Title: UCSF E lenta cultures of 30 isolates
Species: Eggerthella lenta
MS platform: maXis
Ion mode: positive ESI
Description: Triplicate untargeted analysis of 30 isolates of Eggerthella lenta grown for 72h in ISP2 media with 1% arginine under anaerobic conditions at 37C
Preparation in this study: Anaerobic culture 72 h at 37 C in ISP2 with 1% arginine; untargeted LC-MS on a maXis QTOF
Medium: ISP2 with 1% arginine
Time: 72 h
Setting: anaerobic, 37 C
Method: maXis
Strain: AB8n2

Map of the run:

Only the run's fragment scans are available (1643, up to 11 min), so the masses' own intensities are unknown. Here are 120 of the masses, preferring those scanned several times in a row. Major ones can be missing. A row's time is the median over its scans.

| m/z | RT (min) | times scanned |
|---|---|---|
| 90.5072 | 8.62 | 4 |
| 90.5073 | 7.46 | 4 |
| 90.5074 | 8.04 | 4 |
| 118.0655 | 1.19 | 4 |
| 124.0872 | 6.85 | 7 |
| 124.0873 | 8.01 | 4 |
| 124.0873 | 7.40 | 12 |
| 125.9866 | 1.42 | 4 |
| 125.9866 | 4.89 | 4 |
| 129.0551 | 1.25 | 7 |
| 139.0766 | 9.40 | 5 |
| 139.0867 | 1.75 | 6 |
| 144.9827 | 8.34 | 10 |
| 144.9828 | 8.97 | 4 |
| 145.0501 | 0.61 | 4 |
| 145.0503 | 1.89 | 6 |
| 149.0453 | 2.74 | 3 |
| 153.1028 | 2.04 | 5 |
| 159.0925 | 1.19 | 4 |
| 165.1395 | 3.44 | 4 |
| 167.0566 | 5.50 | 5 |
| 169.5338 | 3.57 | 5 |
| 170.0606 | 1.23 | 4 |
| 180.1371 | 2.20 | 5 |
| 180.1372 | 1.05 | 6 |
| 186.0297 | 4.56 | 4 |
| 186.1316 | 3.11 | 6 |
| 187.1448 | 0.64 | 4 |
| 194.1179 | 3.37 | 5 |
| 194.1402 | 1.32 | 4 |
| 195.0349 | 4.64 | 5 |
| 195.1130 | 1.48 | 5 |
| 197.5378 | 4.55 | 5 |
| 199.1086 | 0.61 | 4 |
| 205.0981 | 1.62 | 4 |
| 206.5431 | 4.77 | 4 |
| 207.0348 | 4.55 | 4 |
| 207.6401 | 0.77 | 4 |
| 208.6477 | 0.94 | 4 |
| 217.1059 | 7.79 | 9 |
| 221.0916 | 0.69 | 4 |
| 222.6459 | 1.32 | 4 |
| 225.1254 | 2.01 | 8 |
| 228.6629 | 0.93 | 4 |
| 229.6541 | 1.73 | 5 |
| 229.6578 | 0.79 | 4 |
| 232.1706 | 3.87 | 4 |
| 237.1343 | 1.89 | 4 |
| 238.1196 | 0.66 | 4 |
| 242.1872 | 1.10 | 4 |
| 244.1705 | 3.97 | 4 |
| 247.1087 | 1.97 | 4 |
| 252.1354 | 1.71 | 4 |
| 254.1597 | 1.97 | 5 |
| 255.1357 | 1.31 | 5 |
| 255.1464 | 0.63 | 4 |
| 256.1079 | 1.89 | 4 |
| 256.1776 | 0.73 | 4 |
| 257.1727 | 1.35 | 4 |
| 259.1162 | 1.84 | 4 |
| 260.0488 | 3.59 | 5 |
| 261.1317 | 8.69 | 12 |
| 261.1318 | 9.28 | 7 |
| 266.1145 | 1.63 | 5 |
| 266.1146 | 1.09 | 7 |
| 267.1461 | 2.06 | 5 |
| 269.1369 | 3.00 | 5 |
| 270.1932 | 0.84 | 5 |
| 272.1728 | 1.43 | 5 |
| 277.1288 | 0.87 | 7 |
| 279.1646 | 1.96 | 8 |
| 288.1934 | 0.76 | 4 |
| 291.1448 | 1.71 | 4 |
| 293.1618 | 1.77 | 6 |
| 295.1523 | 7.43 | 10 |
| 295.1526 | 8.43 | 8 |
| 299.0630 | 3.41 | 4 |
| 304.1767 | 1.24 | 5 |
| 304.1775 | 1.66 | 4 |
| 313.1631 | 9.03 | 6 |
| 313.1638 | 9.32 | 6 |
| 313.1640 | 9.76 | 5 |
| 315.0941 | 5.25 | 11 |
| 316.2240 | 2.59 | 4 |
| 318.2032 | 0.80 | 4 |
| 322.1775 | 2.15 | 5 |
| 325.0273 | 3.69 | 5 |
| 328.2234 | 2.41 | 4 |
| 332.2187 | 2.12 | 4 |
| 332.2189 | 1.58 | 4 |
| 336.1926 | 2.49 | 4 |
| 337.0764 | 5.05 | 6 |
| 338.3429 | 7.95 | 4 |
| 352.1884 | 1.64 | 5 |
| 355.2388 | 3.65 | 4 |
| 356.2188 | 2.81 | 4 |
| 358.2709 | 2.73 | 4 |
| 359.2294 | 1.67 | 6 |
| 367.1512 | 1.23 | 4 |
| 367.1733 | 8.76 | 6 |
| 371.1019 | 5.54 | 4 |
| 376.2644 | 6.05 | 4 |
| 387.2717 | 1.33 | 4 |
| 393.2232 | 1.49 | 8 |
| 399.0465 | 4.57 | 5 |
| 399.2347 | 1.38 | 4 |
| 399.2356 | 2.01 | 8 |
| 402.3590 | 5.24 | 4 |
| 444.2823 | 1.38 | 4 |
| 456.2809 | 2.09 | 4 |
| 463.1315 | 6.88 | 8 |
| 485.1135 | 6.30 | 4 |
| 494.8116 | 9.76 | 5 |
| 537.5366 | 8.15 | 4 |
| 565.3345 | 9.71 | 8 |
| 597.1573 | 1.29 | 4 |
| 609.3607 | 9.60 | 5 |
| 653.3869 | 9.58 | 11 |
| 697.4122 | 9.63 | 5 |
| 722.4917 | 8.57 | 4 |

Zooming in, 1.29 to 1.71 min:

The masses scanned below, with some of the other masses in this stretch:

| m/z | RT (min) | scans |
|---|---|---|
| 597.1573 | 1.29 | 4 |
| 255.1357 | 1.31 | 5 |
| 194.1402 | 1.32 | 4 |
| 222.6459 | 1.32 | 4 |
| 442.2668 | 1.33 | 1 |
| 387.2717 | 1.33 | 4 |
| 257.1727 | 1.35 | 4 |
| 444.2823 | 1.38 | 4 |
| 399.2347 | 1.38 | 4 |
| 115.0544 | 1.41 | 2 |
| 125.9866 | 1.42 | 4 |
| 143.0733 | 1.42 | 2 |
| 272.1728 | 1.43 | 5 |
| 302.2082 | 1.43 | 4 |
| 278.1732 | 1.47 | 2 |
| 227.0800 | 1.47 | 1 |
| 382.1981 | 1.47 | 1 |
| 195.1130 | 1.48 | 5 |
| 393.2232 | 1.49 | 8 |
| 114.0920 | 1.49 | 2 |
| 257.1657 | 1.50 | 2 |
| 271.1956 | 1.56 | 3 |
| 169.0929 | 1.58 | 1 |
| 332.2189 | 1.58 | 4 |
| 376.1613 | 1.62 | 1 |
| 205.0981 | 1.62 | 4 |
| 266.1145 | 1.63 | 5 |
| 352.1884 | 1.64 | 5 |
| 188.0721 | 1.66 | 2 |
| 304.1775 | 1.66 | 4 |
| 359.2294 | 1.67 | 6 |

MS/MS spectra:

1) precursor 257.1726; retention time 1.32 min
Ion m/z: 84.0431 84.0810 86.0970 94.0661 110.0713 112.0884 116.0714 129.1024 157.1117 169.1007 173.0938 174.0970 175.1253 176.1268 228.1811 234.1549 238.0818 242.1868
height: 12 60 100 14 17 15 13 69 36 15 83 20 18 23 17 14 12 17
Small ions: 86.0970 C5H12N+, 84.0810 C5H10N+. Commonly read as 86.0970 (leucine or isoleucine immonium), 84.0810 (lysine or pipecolate immonium), though other structures fit. Formula: undetermined. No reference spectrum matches.

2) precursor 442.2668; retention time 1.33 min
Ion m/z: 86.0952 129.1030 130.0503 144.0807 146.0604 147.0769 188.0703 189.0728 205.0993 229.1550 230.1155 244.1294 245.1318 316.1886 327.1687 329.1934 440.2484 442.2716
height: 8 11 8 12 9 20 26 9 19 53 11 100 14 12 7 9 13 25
Ion formula probably C20H36N5O6+. The call may need more than this one scan.
Peaks:
- 442.2716 C20H36N5O6+ precursor
- 244.1294 C10H18N3O4+
- 229.1550 C11H21N2O3+
- 188.0703 C11H10NO2+
- 147.0769 C5H11N2O3+
- 146.0604 C9H8NO+
- 144.0807 C10H10N+
- 130.0503 C5H8NO3+
- 129.1030 C6H13N2O+

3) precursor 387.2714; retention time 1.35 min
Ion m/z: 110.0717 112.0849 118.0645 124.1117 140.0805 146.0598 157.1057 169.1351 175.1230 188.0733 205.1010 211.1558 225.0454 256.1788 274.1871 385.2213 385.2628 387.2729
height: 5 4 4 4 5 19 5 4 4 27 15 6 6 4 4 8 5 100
C17H35N6O4+; most likely C17H34N6O4 as [M+H]+. No structure assigned.
Peaks:
- 387.2729 C17H35N6O4+ precursor
- 274.1871 C11H24N5O3+
- 211.1558 C10H19N4O+
- 175.1230 C11H15N2+
- 146.0598 C9H8NO+
- 124.1117 C8H14N+
- 118.0645 C8H8N+
- 110.0717 C5H8N3+

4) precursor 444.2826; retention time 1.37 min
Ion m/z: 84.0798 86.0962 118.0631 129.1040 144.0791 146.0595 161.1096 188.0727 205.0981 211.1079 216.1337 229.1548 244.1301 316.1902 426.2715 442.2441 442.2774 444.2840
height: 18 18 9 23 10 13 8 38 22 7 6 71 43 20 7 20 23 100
C20H38N5O6+; most likely C20H37N5O6 as [M+H]+. No structure assigned.
Peaks:
- 426.2715 C20H36N5O5+
- 244.1301 C10H18N3O4+
- 229.1548 C11H21N2O3+
- 216.1337 C9H18N3O3+
- 211.1079 C10H15N2O3+
- 205.0981 C11H13N2O2+
- 146.0595 C9H8NO+
- 86.0962 C5H12N+

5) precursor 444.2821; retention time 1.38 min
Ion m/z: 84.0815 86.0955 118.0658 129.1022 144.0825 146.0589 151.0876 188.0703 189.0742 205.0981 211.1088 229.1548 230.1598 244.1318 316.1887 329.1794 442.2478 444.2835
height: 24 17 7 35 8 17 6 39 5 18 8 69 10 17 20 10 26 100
C20H38N5O6+; most likely C20H37N5O6 as [M+H]+. No structure assigned.
Peaks:
- 444.2835 C20H38N5O6+ precursor
- 229.1548 C11H21N2O3+
- 211.1088 C10H15N2O3+
- 205.0981 C11H13N2O2+
- 188.0703 C11H10NO2+
- 151.0876 C8H11N2O+
- 146.0589 C7H6N4+•
- 129.1022 C6H13N2O+
- 118.0658 C8H8N+
- 84.0815 C5H10N+

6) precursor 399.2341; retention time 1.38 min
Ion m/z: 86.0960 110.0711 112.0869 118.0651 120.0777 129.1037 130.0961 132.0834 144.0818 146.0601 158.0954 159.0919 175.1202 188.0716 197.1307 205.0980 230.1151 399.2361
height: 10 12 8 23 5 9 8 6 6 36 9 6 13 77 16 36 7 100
Tentatively Pyroglutamylisoleucylarginine, CCC(C)C(NC(=O)C1CCC(=O)N1)C(=O)NC(CCCN=C(N)N)C(=O)O or a related isomer (C17H30N6O5, [M+H]+).
Peaks:
- 399.2361 C17H31N6O5+ precursor
- 205.0980 C11H13N2O2+
- 188.0716 C11H10NO2+
- 175.1202 C6H15N4O2+
- 159.0919 C10H11N2+
- 146.0601 C9H8NO+
- 144.0818 C10H10N+
- 120.0777 C3H10N3O2+
- 118.0651 C8H8N+
- 112.0869 C5H10N3+
- 110.0711 C5H8N3+
- 86.0960 C5H12N+

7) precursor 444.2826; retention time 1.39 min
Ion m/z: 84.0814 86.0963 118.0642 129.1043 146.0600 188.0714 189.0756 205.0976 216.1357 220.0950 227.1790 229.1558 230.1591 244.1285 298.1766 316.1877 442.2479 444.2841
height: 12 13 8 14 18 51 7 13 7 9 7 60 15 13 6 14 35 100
C20H38N5O6+; most likely C20H37N5O6 as [M+H]+. No structure assigned.
Peaks:
- 444.2841 C20H38N5O6+ precursor
- 316.1877 C14H26N3O5+
- 298.1766 C14H24N3O4+
- 244.1285 C10H18N3O4+
- 229.1558 C11H21N2O3+
- 227.1790 C17H23+
- 216.1357 C9H18N3O3+
- 205.0976 C11H13N2O2+
- 188.0714 C11H10NO2+
- 146.0600 C9H8NO+
- 86.0963 C5H12N+
- 84.0814 C5H10N+

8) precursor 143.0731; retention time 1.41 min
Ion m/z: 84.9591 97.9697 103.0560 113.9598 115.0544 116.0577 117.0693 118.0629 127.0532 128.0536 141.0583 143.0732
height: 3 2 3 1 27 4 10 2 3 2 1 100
Small ions: 115.0544 C9H7+. Formula: undetermined. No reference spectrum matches.

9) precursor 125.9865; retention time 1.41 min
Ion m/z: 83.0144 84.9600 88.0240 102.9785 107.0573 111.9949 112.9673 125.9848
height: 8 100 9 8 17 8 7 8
Reads as inorganic or metal-containing ion. This scan alone may not settle the call.

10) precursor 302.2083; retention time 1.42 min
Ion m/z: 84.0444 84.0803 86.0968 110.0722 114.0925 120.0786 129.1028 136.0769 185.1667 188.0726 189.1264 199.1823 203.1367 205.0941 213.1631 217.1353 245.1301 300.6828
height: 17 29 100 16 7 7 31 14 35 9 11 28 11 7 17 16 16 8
Ion formula C14H28N3O4+; adduct and structure open.
Peaks:
- 217.1353 C13H17N2O+
- 189.1264 C11H15N3+•
- 136.0769 C8H10NO+
- 129.1028 C6H13N2O+
- 114.0925 C6H12NO+
- 110.0722 C5H8N3+
- 86.0968 C5H12N+
- 84.0803 C5H10N+
- 84.0444 C4H6NO+
Chance of each structure for C14H27N3O4 [M+H]+:
- Leu-Ile-Gly, CCC(C)C(NC(=O)C(N)CC(C)C)C(=O)NCC(=O)O: 7%
- Ile-Val-Ala, CCC(C)C(N)C(=O)NC(C(=O)NC(C)C(=O)O)C(C)C: 6%
- Leu-Val-Ala, CC(C)CC(N)C(=O)NC(C(=O)NC(C)C(=O)O)C(C)C: 5%
- Val-Ile-Ala, CCC(C)C(NC(=O)C(N)C(C)C)C(=O)NC(C)C(=O)O: 5%
- Ile-Gly-Ile, CCC(C)C(N)C(=O)NCC(=O)NC(C(=O)O)C(C)CC: 5%
- something else: 72%

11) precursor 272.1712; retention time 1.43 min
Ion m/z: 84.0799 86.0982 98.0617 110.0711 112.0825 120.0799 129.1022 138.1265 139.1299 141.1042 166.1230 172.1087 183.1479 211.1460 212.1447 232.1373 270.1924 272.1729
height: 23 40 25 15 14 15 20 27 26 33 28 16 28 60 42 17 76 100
Small ions: 110.0711 C5H8N3+. Commonly read as 110.0711 (histidine immonium), though other structures fit. Formula: undetermined. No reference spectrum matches.

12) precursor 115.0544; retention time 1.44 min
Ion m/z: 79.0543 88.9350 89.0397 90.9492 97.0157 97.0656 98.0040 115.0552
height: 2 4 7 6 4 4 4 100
Ion formula probably C9H7+. This scan alone may not settle the call.

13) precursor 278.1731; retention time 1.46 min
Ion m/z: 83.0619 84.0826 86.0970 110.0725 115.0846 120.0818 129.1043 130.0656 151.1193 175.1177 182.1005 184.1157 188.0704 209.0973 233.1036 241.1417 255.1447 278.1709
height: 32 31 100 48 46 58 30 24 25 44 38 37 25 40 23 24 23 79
Small ions: 86.0970 C5H12N+. Commonly read as 86.0970 (leucine or isoleucine immonium), though other structures fit. Formula: undetermined. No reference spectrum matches.

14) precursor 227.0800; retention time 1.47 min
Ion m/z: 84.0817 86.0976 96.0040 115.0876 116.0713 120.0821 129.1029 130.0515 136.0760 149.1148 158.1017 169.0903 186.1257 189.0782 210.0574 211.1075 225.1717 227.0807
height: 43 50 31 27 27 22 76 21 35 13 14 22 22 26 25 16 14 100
Ion formula probably C11H12N2NaO2+. This ion alone may not settle the call.

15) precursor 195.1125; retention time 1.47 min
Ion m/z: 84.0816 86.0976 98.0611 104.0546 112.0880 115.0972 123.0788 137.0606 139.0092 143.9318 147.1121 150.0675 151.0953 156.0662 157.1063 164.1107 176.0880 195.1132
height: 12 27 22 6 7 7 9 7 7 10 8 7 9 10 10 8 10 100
Ion formula probably C10H15N2O2+. This scan alone may not settle the call.

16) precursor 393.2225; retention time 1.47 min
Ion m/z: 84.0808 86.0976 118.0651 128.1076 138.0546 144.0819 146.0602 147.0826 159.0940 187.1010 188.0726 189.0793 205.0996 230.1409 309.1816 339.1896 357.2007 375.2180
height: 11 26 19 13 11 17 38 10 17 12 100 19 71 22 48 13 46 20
Ion formula probably C17H33N2O8+. This scan alone may not settle the call.
Peaks:
- 357.2007 C17H29N2O6+
- 309.1816 C16H25N2O4+
- 230.1409 C14H18N2O+•
- 189.0793 C11H11NO2+•
- 146.0602 C9H8NO+
- 144.0819 C10H10N+
- 138.0546 C7H8NO2+
- 128.1076 C7H14NO+
- 118.0651 C8H8N+
- 86.0976 C5H12N+
- 84.0808 C5H10N+

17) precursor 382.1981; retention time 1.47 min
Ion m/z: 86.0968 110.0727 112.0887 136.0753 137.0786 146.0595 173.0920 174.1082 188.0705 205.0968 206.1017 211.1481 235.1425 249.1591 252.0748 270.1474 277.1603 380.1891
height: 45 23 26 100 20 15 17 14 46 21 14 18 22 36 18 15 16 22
Ion formula probably C18H28N3O6+.
Peaks:
- 270.1474 C14H22O5+•
- 252.0748 C11H12N2O5+•
- 249.1591 C14H21N2O2+
- 211.1481 C16H19+
- 206.1017 C8H16NO5+
- 205.0968 C11H13N2O2+
- 188.0705 C11H10NO2+
- 173.0920 C7H13N2O3+
- 146.0595 C9H8NO+
- 136.0753 C8H10NO+
- 86.0968 C5H12N+
Chance of each structure for C18H27N3O6 [M+H]+:
- Tyr-Ser-Leu, CC(C)CC(NC(=O)C(CO)NC(=O)C(N)Cc1ccc(O)cc1)C(=O)O: 14%
- Leu-Tyr-Ser, CC(C)CC(N)C(=O)NC(Cc1ccc(O)cc1)C(=O)NC(CO)C(=O)O: 9%
- Tyr-Leu-Ser, CC(C)CC(NC(=O)C(N)Cc1ccc(O)cc1)C(=O)NC(CO)C(=O)O: 7%
- Leu-Ser-Tyr, CC(C)CC(N)C(=O)NC(CO)C(=O)NC(Cc1ccc(O)cc1)C(=O)O: 4%
- Ser-Tyr-Leu, CC(C)CC(NC(=O)C(Cc1ccc(O)cc1)NC(=O)C(N)CO)C(=O)O: 3%
- something else: 63%

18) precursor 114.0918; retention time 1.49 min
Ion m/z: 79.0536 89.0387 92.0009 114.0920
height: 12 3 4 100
Ion formula C6H12NO+; adduct and structure open.
Peaks:
- 114.0920 C6H12NO+ precursor
- 79.0536 C6H7+

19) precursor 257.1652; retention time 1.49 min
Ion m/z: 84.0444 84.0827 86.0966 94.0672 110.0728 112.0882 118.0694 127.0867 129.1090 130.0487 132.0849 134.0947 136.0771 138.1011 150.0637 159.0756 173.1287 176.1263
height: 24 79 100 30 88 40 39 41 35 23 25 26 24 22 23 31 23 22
Ion formula probably C16H21N2O+. Much of the strong signal is not assigned to this ion.

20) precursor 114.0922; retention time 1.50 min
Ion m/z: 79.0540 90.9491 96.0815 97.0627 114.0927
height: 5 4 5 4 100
Tentatively Caprolactam, OC1=NCCCCC1 (C6H11NO, [M+H]+).
Peaks:
- 114.0927 C6H12NO+ precursor
- 96.0815 C6H10N+
- 79.0540 C6H7+
Chance of each structure for C6H11NO [M+H]+:
- Caprolactam, OC1=NCCCCC1: 68%
- Cyclohexanone oxime, ON=C1CCCCC1: 4%
- something else: 28%

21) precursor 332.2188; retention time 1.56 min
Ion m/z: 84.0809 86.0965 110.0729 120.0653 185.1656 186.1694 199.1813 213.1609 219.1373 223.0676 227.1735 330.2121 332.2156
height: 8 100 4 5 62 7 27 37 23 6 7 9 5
C15H30N3O5+; most likely C15H29N3O5 as [M+H]+. No structure assigned.
Peaks:
- 332.2156 C15H30N3O5+ precursor
- 213.1609 C11H21N2O2+
- 199.1813 C11H23N2O+
- 185.1656 C10H21N2O+
- 120.0653 C4H10NO3+
- 86.0965 C5H12N+
- 84.0809 C5H10N+
Chance of each structure for C15H29N3O5 [M+H]+:
- Ile-Val-Thr, CCC(C)C(N)C(=O)NC(C(=O)NC(C(=O)O)C(C)O)C(C)C: 26%
- Leu-Val-Thr, CC(C)CC(N)C(=O)NC(C(=O)NC(C(=O)O)C(C)O)C(C)C: 21%
- something else: 53%

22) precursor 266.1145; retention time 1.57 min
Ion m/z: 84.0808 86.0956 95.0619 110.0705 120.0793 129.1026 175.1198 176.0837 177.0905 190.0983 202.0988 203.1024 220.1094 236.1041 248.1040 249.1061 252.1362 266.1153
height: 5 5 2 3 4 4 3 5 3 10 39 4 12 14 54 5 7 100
C12H16N3O4+; most likely C12H15N3O4 as [M+H]+. No structure assigned.
Peaks:
- 266.1153 C12H16N3O4+ precursor
- 248.1040 C12H14N3O3+
- 236.1041 C11H14N3O3+
- 220.1094 C11H14N3O2+
- 202.0988 C11H12N3O+
- 190.0983 C10H12N3O+
- 177.0905 C11H13O2+
- 129.1026 C6H13N2O+
- 110.0705 C5H8N3+
- 86.0956 C5H12N+
- 84.0808 C5H10N+

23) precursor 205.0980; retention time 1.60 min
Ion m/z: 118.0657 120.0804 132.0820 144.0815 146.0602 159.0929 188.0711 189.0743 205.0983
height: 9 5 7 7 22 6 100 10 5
Tryptophan, C11H12N2O2, [M+H]+, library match (level 2). SMILES NC(Cc1c[nH]c2ccccc12)C(=O)O Ambiguous: O=C(O)CNCc1c[nH]c2ccccc12 fits too.
Peaks:
- 205.0983 C11H13N2O2+ precursor
- 188.0711 C11H10NO2+
- 159.0929 C10H11N2+
- 146.0602 C9H8NO+
- 144.0815 C10H10N+
- 132.0820 C9H10N+
- 118.0657 C8H8N+

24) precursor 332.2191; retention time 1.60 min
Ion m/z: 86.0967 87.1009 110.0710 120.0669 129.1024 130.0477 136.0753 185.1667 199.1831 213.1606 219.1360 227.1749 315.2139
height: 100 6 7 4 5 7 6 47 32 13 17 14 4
C15H30N3O5+; most likely C15H29N3O5 as [M+H]+. No structure assigned.
Peaks:
- 227.1749 C12H23N2O2+
- 219.1360 C12H17N3O+•
- 213.1606 C11H21N2O2+
- 136.0753 C8H10NO+
- 129.1024 C6H13N2O+
- 110.0710 C5H8N3+
- 86.0967 C5H12N+
Chance of each structure for C15H29N3O5 [M+H]+:
- Ile-Val-Thr, CCC(C)C(N)C(=O)NC(C(=O)NC(C(=O)O)C(C)O)C(C)C: 26%
- Leu-Val-Thr, CC(C)CC(N)C(=O)NC(C(=O)NC(C(=O)O)C(C)O)C(C)C: 21%
- something else: 53%

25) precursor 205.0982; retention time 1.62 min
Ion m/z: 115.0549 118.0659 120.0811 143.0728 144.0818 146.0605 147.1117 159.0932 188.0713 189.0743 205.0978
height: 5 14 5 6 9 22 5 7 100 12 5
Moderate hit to Tryptophan, NC(Cc1c[nH]c2ccccc12)C(=O)O; C11H12N2O2 as [M+H]+. The formula is firmer than the structure. The spectrum does not separate it from O=C(O)CNCc1c[nH]c2ccccc12.
Peaks:
- 205.0978 C11H13N2O2+ precursor
- 188.0713 C11H10NO2+
- 146.0605 C9H8NO+
- 144.0818 C10H10N+
- 118.0659 C8H8N+
- 115.0549 C9H7+

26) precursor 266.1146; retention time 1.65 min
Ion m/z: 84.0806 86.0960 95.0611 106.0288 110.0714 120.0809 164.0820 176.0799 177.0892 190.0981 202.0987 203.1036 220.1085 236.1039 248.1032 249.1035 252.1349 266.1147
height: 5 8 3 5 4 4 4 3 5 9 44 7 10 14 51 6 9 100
C12H16N3O4+; most likely C12H15N3O4 as [M+H]+. No structure assigned.
Peaks:
- 266.1147 C12H16N3O4+ precursor
- 248.1032 C12H14N3O3+
- 236.1039 C11H14N3O3+
- 220.1085 C11H14N3O2+
- 202.0987 C11H12N3O+
- 190.0981 C10H12N3O+
- 164.0820 C8H10N3O+
- 120.0809 C8H10N+
- 110.0714 C5H8N3+
- 106.0288 C6H4NO+
- 95.0611 C5H7N2+
- 86.0960 C5H12N+
- 84.0806 C5H10N+

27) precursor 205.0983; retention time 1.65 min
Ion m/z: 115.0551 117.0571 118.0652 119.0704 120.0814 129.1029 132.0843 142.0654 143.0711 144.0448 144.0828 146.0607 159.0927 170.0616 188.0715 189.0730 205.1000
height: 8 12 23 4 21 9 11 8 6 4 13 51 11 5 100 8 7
Tentative: Tryptophan (C11H12N2O2, [M+H]+), NC(Cc1c[nH]c2ccccc12)C(=O)O, or a close isomer. Ambiguous: O=C(O)CNCc1c[nH]c2ccccc12 fits too.
Peaks:
- 205.1000 C11H13N2O2+ precursor
- 188.0715 C11H10NO2+
- 159.0927 C10H11N2+
- 146.0607 C9H8NO+
- 142.0654 C10H8N+
- 118.0652 C8H8N+
- 117.0571 C8H7N+•
- 115.0551 C9H7+

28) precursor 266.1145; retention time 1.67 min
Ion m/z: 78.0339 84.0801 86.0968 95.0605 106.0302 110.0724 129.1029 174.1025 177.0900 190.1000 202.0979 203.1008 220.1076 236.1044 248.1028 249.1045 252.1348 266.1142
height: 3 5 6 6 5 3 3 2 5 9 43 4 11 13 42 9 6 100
C12H16N3O4+; most likely C12H15N3O4 as [M+H]+. No structure assigned.
Peaks:
- 266.1142 C12H16N3O4+ precursor
- 248.1028 C12H14N3O3+
- 236.1044 C11H14N3O3+
- 220.1076 C11H14N3O2+
- 202.0979 C11H12N3O+
- 177.0900 C9H11N3O+•
- 174.1025 C10H12N3+
- 129.1029 C6H13N2O+
- 95.0605 C5H7N2+
- 86.0968 C5H12N+
- 84.0801 C5H10N+
- 78.0339 C5H4N+

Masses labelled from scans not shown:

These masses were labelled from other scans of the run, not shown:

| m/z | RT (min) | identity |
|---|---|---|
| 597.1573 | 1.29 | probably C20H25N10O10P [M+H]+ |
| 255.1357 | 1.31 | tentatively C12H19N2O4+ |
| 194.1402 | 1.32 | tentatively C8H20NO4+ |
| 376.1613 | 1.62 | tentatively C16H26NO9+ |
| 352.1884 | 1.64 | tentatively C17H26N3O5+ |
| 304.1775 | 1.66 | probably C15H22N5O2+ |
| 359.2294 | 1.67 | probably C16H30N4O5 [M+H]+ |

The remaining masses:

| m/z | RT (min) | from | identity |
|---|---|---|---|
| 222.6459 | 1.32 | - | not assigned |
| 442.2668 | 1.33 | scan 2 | tentatively C20H36N5O6+ |
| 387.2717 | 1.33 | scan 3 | probably C17H34N6O4 [M+H]+ |
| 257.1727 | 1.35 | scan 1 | not assigned |
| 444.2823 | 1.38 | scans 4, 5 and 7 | probably C20H37N5O6 [M+H]+ |
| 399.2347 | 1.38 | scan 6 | tentatively Pyroglutamylisoleucylarginine or an isomer, C17H30N6O5 [M+H]+ |
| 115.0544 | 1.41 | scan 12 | tentatively C9H7+ |
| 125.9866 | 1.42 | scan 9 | probably an inorganic or metal-containing ion |
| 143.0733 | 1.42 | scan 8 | not assigned |
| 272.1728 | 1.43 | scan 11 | not assigned |
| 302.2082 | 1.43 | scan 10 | C14H28N3O4+ |
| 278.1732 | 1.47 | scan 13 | not assigned |
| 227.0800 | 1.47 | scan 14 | tentatively C11H12N2NaO2+ |
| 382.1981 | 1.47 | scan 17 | tentatively C18H28N3O6+ |
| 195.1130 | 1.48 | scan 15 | tentatively C10H15N2O2+ |
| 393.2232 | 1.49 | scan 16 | tentatively C17H33N2O8+ |
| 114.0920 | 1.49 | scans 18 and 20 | tentatively Caprolactam, C6H11NO [M+H]+, usually a lab contaminant |
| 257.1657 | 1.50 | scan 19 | tentatively C16H21N2O+ (the spectrum may be mixed) |
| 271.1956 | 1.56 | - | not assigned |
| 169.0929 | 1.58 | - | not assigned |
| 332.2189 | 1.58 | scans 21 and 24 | probably C15H29N3O5 [M+H]+ |
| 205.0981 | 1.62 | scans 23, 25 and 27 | putatively Tryptophan or an isomer, C11H12N2O2 [M+H]+ |
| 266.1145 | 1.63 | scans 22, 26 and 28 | probably C12H15N3O4 [M+H]+ |
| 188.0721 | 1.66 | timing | probably [M+H-NH3]+ of the molecule that gives 205.0981 (putatively Tryptophan or an isomer) |

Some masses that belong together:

- At 1.62 min, 2 masses probably come from one molecule, putatively Tryptophan or an isomer (C11H12N2O2): 205.0981 [M+H]+ and 188.0721 [M+H-NH3]+.